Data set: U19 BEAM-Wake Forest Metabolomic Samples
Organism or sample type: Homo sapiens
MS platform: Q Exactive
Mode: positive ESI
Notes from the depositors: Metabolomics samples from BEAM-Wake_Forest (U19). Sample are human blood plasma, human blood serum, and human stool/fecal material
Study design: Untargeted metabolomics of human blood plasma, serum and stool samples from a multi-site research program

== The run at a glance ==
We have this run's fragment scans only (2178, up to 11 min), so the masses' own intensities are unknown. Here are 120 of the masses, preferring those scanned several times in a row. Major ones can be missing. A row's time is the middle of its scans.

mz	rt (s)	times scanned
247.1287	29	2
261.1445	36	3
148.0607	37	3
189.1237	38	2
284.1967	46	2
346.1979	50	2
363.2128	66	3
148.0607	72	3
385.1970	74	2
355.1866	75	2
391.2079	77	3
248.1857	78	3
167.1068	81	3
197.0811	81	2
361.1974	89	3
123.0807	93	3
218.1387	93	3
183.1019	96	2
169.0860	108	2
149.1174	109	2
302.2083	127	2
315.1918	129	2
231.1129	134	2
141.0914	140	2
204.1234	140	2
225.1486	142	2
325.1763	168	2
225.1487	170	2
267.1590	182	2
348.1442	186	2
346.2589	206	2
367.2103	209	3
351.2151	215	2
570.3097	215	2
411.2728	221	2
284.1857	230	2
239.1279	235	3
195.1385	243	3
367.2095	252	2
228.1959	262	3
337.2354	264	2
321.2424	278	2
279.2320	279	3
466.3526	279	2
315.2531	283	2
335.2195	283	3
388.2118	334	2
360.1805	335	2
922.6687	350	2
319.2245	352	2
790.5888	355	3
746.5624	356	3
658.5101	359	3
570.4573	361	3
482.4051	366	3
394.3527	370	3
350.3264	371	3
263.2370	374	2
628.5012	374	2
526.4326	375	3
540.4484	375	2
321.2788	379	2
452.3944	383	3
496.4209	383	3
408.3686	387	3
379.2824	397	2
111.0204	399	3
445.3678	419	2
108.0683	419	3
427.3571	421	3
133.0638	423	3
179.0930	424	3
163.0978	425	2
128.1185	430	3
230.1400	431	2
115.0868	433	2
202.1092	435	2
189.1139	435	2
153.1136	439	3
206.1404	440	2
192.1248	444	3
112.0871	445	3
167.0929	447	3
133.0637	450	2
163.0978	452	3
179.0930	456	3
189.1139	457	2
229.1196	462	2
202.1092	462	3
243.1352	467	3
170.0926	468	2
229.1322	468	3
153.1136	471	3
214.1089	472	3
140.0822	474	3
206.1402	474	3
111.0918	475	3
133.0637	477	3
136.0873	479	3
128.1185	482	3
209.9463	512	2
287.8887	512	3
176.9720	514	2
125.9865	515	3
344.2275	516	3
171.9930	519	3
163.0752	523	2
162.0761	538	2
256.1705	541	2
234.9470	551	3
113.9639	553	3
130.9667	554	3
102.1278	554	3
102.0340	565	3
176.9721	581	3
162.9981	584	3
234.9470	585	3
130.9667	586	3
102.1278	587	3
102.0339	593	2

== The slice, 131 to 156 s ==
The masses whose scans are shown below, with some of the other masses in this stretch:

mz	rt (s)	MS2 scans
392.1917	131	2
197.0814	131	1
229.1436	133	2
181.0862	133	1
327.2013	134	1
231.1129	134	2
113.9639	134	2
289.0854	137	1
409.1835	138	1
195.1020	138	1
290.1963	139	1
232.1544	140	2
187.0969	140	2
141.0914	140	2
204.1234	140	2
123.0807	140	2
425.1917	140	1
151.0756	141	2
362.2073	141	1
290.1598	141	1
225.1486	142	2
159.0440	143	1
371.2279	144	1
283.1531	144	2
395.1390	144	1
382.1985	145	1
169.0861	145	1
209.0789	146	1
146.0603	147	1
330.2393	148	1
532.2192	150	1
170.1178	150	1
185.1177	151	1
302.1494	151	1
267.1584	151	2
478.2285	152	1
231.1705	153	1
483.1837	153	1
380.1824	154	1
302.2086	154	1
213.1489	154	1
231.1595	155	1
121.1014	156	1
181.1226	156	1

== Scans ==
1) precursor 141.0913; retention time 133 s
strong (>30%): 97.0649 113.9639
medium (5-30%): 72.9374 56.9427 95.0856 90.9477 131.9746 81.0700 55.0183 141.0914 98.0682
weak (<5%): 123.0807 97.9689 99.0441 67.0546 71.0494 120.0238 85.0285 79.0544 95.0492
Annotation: Ion formula C8H13O2+; adduct and structure open. Some main peaks are unassigned, so the spectrum may be mixed.

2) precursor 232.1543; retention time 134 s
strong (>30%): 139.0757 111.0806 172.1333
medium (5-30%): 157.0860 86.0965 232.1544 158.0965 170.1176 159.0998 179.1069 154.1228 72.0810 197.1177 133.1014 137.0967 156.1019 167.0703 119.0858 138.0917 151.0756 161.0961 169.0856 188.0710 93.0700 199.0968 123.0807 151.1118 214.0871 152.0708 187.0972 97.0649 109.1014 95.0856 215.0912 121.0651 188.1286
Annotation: Ion formula C11H22NO4+; adduct and structure open. Confidence 1.00.
Peak formulas, by exact mass: 232.1544 precursor; 197.1177 C11H17O3+ loss of H2O + NH3; 188.1286 C9H18NO3+ loss of C2H4O; 187.0972 C9H15O4+ loss of C2H7N; 179.1069 C11H15O2+ loss of 2 H2O + NH3; 172.1333 C9H18NO2+ loss of C2H4O2; 170.1176 C9H16NO2+ loss of C2H6O2; 169.0856 C9H13O3+; 161.0961 C11H13O+; 157.0860 C8H13O3+ loss of C3H9NO; 156.1019 C8H14NO2+ loss of C3H8O2; 154.1228 C9H16NO+ loss of C2H6O3; 152.0708 C8H10NO2+; 151.1118 C10H15O+; 151.0756 C9H11O2+; 139.0757 C8H11O2+; 137.0967 C9H13O+; 133.1014 C10H13+; 123.0807 C8H11O+; 121.0651 C8H9O+; 119.0858 C9H11+; 111.0806 C7H11O+ loss of C4H11NO3; 109.1014 C8H13+ loss of C3H9NO4; 97.0649 C6H9O+ loss of C5H13NO3; 95.0856 C7H11+ loss of C4H11NO4; 93.0700 C7H9+

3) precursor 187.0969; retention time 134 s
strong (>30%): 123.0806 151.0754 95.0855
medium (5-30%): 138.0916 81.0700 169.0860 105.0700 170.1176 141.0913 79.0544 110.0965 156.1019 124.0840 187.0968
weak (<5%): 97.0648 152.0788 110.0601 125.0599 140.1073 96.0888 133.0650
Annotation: C9H15O4+; most likely C9H14O4 as [M+H]+. No structure assigned. Confidence 0.93.
Peak formulas, by exact mass: 187.0968 precursor; 169.0860 C9H13O3+ loss of H2O; 151.0754 C9H11O2+ loss of 2 H2O; 141.0913 C8H13O2+ loss of CH2O2; 123.0806 C8H11O+ loss of CH2O2 + H2O; 105.0700 C8H9+; 97.0648 C6H9O+ loss of C3H6O3; 95.0855 C7H11+ loss of C2H4O4; 81.0700 C6H9+ loss of C3H6O4; 79.0544 C6H7+ loss of C3H8O4

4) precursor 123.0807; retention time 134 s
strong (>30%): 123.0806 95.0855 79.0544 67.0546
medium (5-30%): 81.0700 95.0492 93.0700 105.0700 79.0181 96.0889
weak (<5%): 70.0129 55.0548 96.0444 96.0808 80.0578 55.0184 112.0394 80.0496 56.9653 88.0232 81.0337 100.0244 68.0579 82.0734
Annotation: Ion formula C8H11O+; adduct and structure open. Confidence 1.00.
Peak formulas, by exact mass: 123.0806 precursor; 105.0700 C8H9+ loss of H2O; 95.0855 C7H11+ loss of CO; 95.0492 C6H7O+ loss of C2H4; 93.0700 C7H9+ loss of CH2O; 81.0700 C6H9+ loss of C2H2O; 79.0544 C6H7+ loss of C2H4O; 79.0181 C5H3O+ loss of C3H8; 67.0546 C5H7+ loss of C3H4O; 55.0548 C4H7+ loss of C4H4O

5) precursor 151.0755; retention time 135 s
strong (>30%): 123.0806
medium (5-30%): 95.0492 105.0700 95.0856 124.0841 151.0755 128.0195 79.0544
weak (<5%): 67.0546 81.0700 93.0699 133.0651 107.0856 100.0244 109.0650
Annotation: Elutes with scan 3, and the two masses fit one molecule, C9H14O4, as [M+H]+ there and [M+H-2H2O]+ here. That would make the ion C9H11O2+.
Peak formulas, by exact mass: 151.0755 precursor; 123.0806 C8H11O+ loss of CO; 105.0700 C8H9+ loss of CH2O2; 95.0856 C7H11+ loss of C2O2; 95.0492 C6H7O+ loss of C3H4O; 81.0700 C6H9+ loss of C3H2O2; 79.0544 C6H7+ loss of C3H4O2; 67.0546 C5H7+ loss of C4H4O2

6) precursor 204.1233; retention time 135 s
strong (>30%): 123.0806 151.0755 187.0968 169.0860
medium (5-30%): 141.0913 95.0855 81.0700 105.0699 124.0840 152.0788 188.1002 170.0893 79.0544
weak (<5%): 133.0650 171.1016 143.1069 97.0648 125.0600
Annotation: Comes out with scan 3, and the two masses fit one molecule, C9H14O4, as [M+H]+ there and [M+NH4]+ here. The ion is then C9H18NO4+.
Peak formulas, by exact mass: 187.0968 C9H15O4+ loss of NH3; 169.0860 C9H13O3+ loss of H2O + NH3; 151.0755 C9H11O2+ loss of 2 H2O + NH3; 141.0913 C8H13O2+ loss of CH5NO2; 123.0806 C8H11O+; 105.0699 C8H9+; 95.0855 C7H11+ loss of C2H7NO4; 81.0700 C6H9+ loss of C3H9NO4; 79.0544 C6H7+

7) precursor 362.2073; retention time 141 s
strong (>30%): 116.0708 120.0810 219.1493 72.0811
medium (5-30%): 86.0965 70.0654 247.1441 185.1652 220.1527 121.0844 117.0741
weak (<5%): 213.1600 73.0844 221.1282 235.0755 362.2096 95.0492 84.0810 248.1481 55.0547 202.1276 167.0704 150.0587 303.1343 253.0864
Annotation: Tentatively Val-Phe-Pro, CC(C)C(N)C(=O)NC(Cc1ccccc1)C(=O)N1CCCC1C(=O)O or a related isomer (C19H27N3O4, [M+H]+). Confidence 0.51.
Ranked candidates for C19H27N3O4 [M+H]+: 43% Val-Phe-Pro, CC(C)C(N)C(=O)NC(Cc1ccccc1)C(=O)N1CCCC1C(=O)O; 57% other
Peak formulas, by exact mass: 362.2096 precursor; 247.1441 C14H19N2O2+ loss of C5H9NO2; 219.1493 C13H19N2O+ loss of C6H9NO3; 185.1652 C10H21N2O+ loss of C9H7NO3; 120.0810 C8H10N+; 116.0708 C5H10NO2+; 86.0965 C5H12N+; 72.0811 C4H10N+; 70.0654 C4H8N+

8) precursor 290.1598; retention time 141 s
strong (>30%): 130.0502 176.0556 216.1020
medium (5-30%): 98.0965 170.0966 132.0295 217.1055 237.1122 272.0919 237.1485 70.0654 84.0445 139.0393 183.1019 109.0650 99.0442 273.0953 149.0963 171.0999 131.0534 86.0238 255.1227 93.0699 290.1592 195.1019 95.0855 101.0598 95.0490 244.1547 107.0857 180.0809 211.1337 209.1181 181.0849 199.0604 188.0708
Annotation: C13H24NO6+; most likely C13H23NO6 as [M+H]+. No structure assigned. Confidence 0.72.
Ranked candidates for C13H23NO6 [M+H]+: 5% O=C(O)CCC(NC(=O)CCCCCCCO)C(=O)O (in silico); 5% 2-(3-hydroxyoctanoylamino)pentanedioic acid, CCCCCC(O)CC(=O)NC(CCC(=O)O)C(=O)O (in silico); 90% other
Peak formulas, by exact mass: 290.1592 precursor; 255.1227 C13H19O5+ loss of H2O + NH3; 244.1547 C12H22NO4+ loss of CH2O2; 237.1122 C13H17O4+ loss of 2 H2O + NH3; 211.1337 C12H19O3+ loss of CH5NO3; 209.1181 C12H17O3+; 195.1019 C11H15O3+; 188.0708 C11H10NO2+; 183.1019 C10H15O3+ loss of C3H9NO3; 176.0556 C6H10NO5+ loss of C7H14O; 170.0966 C12H12N+; 149.0963 C10H13O+; 139.0393 C7H7O3+; 132.0295 C4H6NO4+ loss of C9H18O2; 130.0502 C5H8NO3+ loss of C8H16O3; 109.0650 C7H9O+ loss of C6H15NO5; 107.0857 C8H11+ loss of C5H13NO6; 101.0598 C5H9O2+ loss of C8H15NO4; 99.0442 C5H7O2+ loss of C8H17NO4; 98.0965 C6H12N+ loss of C7H12O6; 95.0855 C7H11+ loss of C6H13NO6; 95.0490 C6H7O+ loss of C7H17NO5; 93.0699 C7H9+ loss of C6H15NO6; 86.0238 C3H4NO2+; 84.0445 C4H6NO+; 70.0654 C4H8N+

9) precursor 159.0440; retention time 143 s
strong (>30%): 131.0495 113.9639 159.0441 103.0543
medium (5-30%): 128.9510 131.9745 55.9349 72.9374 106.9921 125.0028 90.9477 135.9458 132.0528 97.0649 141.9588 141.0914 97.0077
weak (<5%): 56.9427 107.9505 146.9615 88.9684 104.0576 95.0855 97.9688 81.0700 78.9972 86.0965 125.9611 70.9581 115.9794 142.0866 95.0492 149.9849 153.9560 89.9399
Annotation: Best ion formula, uncertain: C10H7O2+. Another ion of the same compound would help confirm this.

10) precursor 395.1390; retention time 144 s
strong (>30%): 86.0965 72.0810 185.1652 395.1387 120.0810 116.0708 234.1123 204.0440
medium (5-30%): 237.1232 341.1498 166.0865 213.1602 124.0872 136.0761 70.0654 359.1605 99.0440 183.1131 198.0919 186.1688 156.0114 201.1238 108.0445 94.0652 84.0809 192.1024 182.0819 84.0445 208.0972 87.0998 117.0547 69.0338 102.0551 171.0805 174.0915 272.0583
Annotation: Formula candidates: C17H23N4O5S+, score 0.11. By mass alone: 166.0865 C9H12NO2+, 136.0761 C8H10NO+, 124.0872 C6H10N3+, 120.0810 C8H10N+, 117.0547 C5H9O3+, 116.0708 C5H10NO2+, 108.0445 C6H6NO+, 102.0551 C4H8NO2+, 99.0440 C5H7O2+, 94.0652 C6H8N+, 86.0965 C5H12N+, 84.0809 C5H10N+, 84.0445 C4H6NO+, 72.0810 C4H10N+, 70.0654 C4H8N+, 69.0338 C4H5O+. Often a marker: 136.0761 (tyrosine immonium), 120.0810 (phenylalanine immonium), 86.0965 (leucine or isoleucine immonium); isomers are possible.

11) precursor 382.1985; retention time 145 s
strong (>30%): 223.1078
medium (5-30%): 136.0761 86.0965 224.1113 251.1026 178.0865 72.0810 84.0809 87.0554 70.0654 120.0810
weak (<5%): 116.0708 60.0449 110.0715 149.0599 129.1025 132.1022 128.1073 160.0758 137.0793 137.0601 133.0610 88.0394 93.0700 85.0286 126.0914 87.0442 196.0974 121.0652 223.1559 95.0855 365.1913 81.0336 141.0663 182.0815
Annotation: Tentatively Ser-Tyr-Ile, CCC(C)C(NC(=O)C(Cc1ccc(O)cc1)NC(=O)C(N)CO)C(=O)O or a related isomer (C18H27N3O6, [M+H]+). Confidence 0.51.
Ranked candidates for C18H27N3O6 [M+H]+: 17% Ser-Tyr-Ile, CCC(C)C(NC(=O)C(Cc1ccc(O)cc1)NC(=O)C(N)CO)C(=O)O; 13% Ser-Tyr-Leu, CC(C)CC(NC(=O)C(Cc1ccc(O)cc1)NC(=O)C(N)CO)C(=O)O; 70% other
Peak formulas, by exact mass: 251.1026 C12H15N2O4+ loss of C6H13NO2; 223.1078 C11H15N2O3+ loss of C7H13NO3; 178.0865 C10H12NO2+; 149.0599 C9H9O2+; 136.0761 C8H10NO+; 132.1022 C6H14NO2+; 129.1025 C6H13N2O+; 120.0810 C8H10N+; 116.0708 C5H10NO2+; 110.0715 C5H8N3+; 87.0554 C3H7N2O+; 86.0965 C5H12N+; 84.0809 C5H10N+; 72.0810 C4H10N+; 70.0654 C4H8N+; 60.0449 C2H6NO+

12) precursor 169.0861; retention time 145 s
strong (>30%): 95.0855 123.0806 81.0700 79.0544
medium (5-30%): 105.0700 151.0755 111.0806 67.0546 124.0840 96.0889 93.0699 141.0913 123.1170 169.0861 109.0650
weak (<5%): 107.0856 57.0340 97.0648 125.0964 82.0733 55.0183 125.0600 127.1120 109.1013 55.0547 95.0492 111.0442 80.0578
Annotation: Ion formula C9H13O3+; adduct and structure open. Confidence 1.00.
Peak formulas, by exact mass: 169.0861 precursor; 151.0755 C9H11O2+ loss of H2O; 141.0913 C8H13O2+ loss of CO; 123.0806 C8H11O+ loss of CH2O2; 111.0806 C7H11O+ loss of C2H2O2; 109.0650 C7H9O+ loss of C2H4O2; 107.0856 C8H11+ loss of CH2O3; 105.0700 C8H9+ loss of CH2O2 + H2O; 95.0855 C7H11+ loss of C2H2O3; 93.0699 C7H9+ loss of C2H4O3; 81.0700 C6H9+ loss of C3H4O3; 79.0544 C6H7+ loss of C3H6O3; 67.0546 C5H7+ loss of C4H6O3

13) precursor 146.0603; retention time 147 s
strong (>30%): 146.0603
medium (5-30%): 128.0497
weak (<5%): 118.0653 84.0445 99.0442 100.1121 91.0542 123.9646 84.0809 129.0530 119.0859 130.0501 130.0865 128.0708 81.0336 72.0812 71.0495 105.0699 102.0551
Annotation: Ion formula C9H8NO+; adduct and structure open. Confidence 0.92.
Peak formulas, by exact mass: 146.0603 precursor; 128.0497 C9H6N+ loss of H2O; 118.0653 C8H8N+ loss of CO; 91.0542 C7H7+ loss of C2HNO; 81.0336 C5H5O+ loss of C4H3N

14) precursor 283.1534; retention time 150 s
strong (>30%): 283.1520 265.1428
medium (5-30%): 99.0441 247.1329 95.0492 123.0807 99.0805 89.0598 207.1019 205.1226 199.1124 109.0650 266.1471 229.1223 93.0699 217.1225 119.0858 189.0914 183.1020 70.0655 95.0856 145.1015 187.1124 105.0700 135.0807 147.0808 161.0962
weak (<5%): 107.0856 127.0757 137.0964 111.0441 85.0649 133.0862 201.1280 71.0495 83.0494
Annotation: Mass differences fit H2O to 265.1428, 2 H2O to 247.1329, 3 H2O to 229.1223, C6H10O4 to 137.0964. By mass alone: 145.1015 C11H13+, 137.0964 C9H13O+, 135.0807 C9H11O+, 133.0862 C6H13O3+, 127.0757 C7H11O2+, 123.0807 C8H11O+, 119.0858 C9H11+, 111.0441 C6H7O2+, 109.0650 C7H9O+, 107.0856 C8H11+, 105.0700 C8H9+, 99.0805 C6H11O+, 99.0441 C5H7O2+, 95.0856 C7H11+, 95.0492 C6H7O+, 93.0699 C7H9+, 89.0598 C4H9O2+, 85.0649 C5H9O+, 83.0494 C5H7O+, 71.0495 C4H7O+, 70.0655 C4H8N+. Often a marker: 89.0598 (polyethylene glycol unit); isomers are possible.

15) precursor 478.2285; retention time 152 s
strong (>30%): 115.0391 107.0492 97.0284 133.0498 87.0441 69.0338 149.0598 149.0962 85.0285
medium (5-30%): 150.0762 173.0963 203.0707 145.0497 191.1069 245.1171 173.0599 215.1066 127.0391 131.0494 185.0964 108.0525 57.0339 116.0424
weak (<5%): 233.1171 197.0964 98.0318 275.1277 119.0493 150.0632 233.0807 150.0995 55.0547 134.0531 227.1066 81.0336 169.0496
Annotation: [M+NH4]+ of C21H32O11; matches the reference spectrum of CC(CCc1ccc(O)cc1)OC1OC(COC2OCC(O)(CO)C2O)C(O)C(O)C1O. A positional isomer or stereoisomer could give the same spectrum.
Peak formulas, by exact mass: 245.1171 C15H17O3+; 233.1171 C14H17O3+; 233.0807 C13H13O4+; 227.1066 C15H15O2+; 215.1066 C14H15O2+; 203.0707 C12H11O3+; 197.0964 C14H13O+; 191.1069 C12H15O2+; 185.0964 C13H13O+; 173.0963 C12H13O+; 173.0599 C11H9O2+; 169.0496 C8H9O4+; 150.0762 C5H12NO4+; 149.0962 C10H13O+; 149.0598 C9H9O2+; 145.0497 C6H9O4+; 133.0498 C5H9O4+; 131.0494 C9H7O+; 127.0391 C6H7O3+; 119.0493 C8H7O+; 115.0391 C5H7O3+; 107.0492 C7H7O+; 97.0284 C5H5O2+; 87.0441 C4H7O2+; 85.0285 C4H5O2+; 81.0336 C5H5O+; 69.0338 C4H5O+; 57.0339 C3H5O+; 55.0547 C4H7+

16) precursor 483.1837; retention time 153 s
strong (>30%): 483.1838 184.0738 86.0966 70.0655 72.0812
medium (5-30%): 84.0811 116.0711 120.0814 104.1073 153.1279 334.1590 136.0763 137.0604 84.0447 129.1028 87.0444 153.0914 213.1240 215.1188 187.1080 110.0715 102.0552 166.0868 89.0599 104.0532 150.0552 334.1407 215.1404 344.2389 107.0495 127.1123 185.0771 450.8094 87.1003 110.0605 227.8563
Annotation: Elutes with scan 15, and together they fit one molecule, C21H32O11, as [M+NH4]+ there and [M+Na]+ here. From this scan alone: Formula candidates: C19H27N6O9+, score 0.12. By mass alone: 166.0868 C9H12NO2+, 153.1279 C10H17O+, 153.0914 C9H13O2+, 137.0604 C8H9O2+, 136.0763 C8H10NO+, 129.1028 C6H13N2O+, 127.1123 C8H15O+, 120.0814 C8H10N+, 116.0711 C5H10NO2+, 110.0715 C5H8N3+, 110.0605 C6H8NO+, 107.0495 C7H7O+, 104.1073 C5H14NO+, 102.0552 C4H8NO2+, 89.0599 C4H9O2+, 87.0444 C4H7O2+, 86.0966 C5H12N+, 84.0811 C5H10N+, 84.0447 C4H6NO+, 72.0812 C4H10N+, 70.0655 C4H8N+. Often a marker: 136.0763 (tyrosine immonium), 120.0814 (phenylalanine immonium), 104.1073 (choline); isomers are possible.

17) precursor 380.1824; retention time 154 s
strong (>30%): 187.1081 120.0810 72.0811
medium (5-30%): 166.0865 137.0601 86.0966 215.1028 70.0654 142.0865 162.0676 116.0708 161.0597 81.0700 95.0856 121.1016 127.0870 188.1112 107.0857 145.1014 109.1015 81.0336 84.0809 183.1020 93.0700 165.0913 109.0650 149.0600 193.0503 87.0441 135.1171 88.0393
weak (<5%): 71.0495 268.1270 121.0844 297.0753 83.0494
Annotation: Tentatively Asp-Val-Phe, CC(C)C(NC(=O)C(N)CC(=O)O)C(=O)NC(Cc1ccccc1)C(=O)O or a related isomer (C18H25N3O6, [M+H]+). Confidence 0.61. Class: Polypeptides.
Peak formulas, by exact mass: 215.1028 C9H15N2O4+ loss of C9H11NO2; 193.0503 C10H9O4+ loss of C8H17N3O2; 187.1081 C8H15N2O3+ loss of C10H11NO3; 183.1020 C10H15O3+ loss of C8H11N3O3; 166.0865 C9H12NO2+; 165.0913 C10H13O2+; 162.0676 C10H10O2+•; 161.0597 C10H9O2+; 149.0600 C9H9O2+; 145.1014 C11H13+; 142.0865 C7H12NO2+; 137.0601 C8H9O2+; 135.1171 C10H15+; 127.0870 C6H11N2O+; 121.1016 C9H13+; 120.0810 C8H10N+; 116.0708 C5H10NO2+; 109.1015 C8H13+; 109.0650 C7H9O+; 107.0857 C8H11+; 95.0856 C7H11+; 93.0700 C7H9+; 88.0393 C3H6NO2+; 87.0441 C4H7O2+; 86.0966 C5H12N+; 84.0809 C5H10N+; 83.0494 C5H7O+; 81.0700 C6H9+; 81.0336 C5H5O+; 72.0811 C4H10N+; 71.0495 C4H7O+; 70.0654 C4H8N+

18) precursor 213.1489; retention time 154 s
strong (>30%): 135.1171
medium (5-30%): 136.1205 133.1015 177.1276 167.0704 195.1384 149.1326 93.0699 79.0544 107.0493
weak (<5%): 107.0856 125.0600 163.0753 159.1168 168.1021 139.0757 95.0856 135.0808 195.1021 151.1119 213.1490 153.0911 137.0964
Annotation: C12H21O3+; most likely C12H20O3 as [M+H]+. No structure assigned. Confidence 0.96.
Ranked candidates for C12H20O3 [M+H]+: 49% cucurbic acid, CCC=CCC1C(O)CCC1CC(=O)O; 4% CCC=CCC1CCC(O)C1CC(=O)O; 3% CCCCCC12OC(=O)CC1CCC2O; 44% other
Peak formulas, by exact mass: 213.1490 precursor; 195.1384 C12H19O2+ loss of H2O; 177.1276 C12H17O+ loss of 2 H2O; 149.1326 C11H17+ loss of CH2O2 + H2O; 135.1171 C10H15+ loss of C2H6O3; 133.1015 C10H13+; 107.0856 C8H11+ loss of C4H10O3; 107.0493 C7H7O+; 93.0699 C7H9+ loss of C5H12O3; 79.0544 C6H7+ loss of C6H14O3

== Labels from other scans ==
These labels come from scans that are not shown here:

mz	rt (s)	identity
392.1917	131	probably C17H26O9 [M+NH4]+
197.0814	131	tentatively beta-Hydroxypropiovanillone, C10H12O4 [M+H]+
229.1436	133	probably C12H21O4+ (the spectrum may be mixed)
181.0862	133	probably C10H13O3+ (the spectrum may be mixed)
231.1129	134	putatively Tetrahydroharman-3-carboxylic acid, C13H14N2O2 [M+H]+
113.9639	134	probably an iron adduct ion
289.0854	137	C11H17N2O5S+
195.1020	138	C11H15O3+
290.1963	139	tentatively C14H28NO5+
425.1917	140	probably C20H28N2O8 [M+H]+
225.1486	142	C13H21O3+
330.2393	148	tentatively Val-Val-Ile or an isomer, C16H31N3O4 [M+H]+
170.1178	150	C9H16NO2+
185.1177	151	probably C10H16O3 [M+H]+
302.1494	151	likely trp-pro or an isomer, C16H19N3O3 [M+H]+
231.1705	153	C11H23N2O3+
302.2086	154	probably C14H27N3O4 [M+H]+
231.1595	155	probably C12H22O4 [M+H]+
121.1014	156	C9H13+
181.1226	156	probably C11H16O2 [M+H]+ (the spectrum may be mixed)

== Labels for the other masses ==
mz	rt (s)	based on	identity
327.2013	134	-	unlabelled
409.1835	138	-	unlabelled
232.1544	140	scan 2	C11H22NO4+
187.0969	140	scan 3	probably C9H14O4 [M+H]+
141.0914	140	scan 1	probably C8H13O2+ (the spectrum may be mixed)
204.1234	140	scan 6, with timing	probably [M+NH4]+ of the molecule that gives 187.0969 (C9H14O4)
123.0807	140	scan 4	C8H11O+
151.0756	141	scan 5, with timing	probably [M+H-2H2O]+ of the molecule that gives 187.0969 (C9H14O4)
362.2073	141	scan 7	tentatively Val-Phe-Pro or an isomer, C19H27N3O4 [M+H]+
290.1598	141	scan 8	probably C13H23NO6 [M+H]+
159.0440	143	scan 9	tentatively C10H7O2+
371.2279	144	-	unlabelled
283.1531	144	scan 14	unlabelled
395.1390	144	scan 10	unlabelled
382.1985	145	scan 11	tentatively Ser-Tyr-Ile or an isomer, C18H27N3O6 [M+H]+
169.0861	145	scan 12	C9H13O3+
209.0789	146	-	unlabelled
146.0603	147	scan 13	C9H8NO+
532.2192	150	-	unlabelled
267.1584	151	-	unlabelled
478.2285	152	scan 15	putatively CC(CCc1ccc(O)cc1)OC1OC(COC2OCC(O)(CO)C2O)C(O)C(O)C1O or an isomer, C21H32O11 [M+NH4]+
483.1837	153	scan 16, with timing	probably [M+Na]+ of the molecule that gives 478.2285 (C21H32O11)
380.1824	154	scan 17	tentatively Asp-Val-Phe or an isomer, C18H25N3O6 [M+H]+
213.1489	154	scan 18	probably C12H20O3 [M+H]+

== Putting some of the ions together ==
- At 140 s, 3 masses probably come from one molecule, C9H14O4: 187.0969 [M+H]+, 204.1234 [M+NH4]+ and 151.0756 [M+H-2H2O]+.
- At 152 s, 2 masses probably come from one molecule, putatively CC(CCc1ccc(O)cc1)OC1OC(COC2OCC(O)(CO)C2O)C(O)C(O)C1O or an isomer (C21H32O11): 478.2285 [M+NH4]+ and 483.1837 [M+Na]+.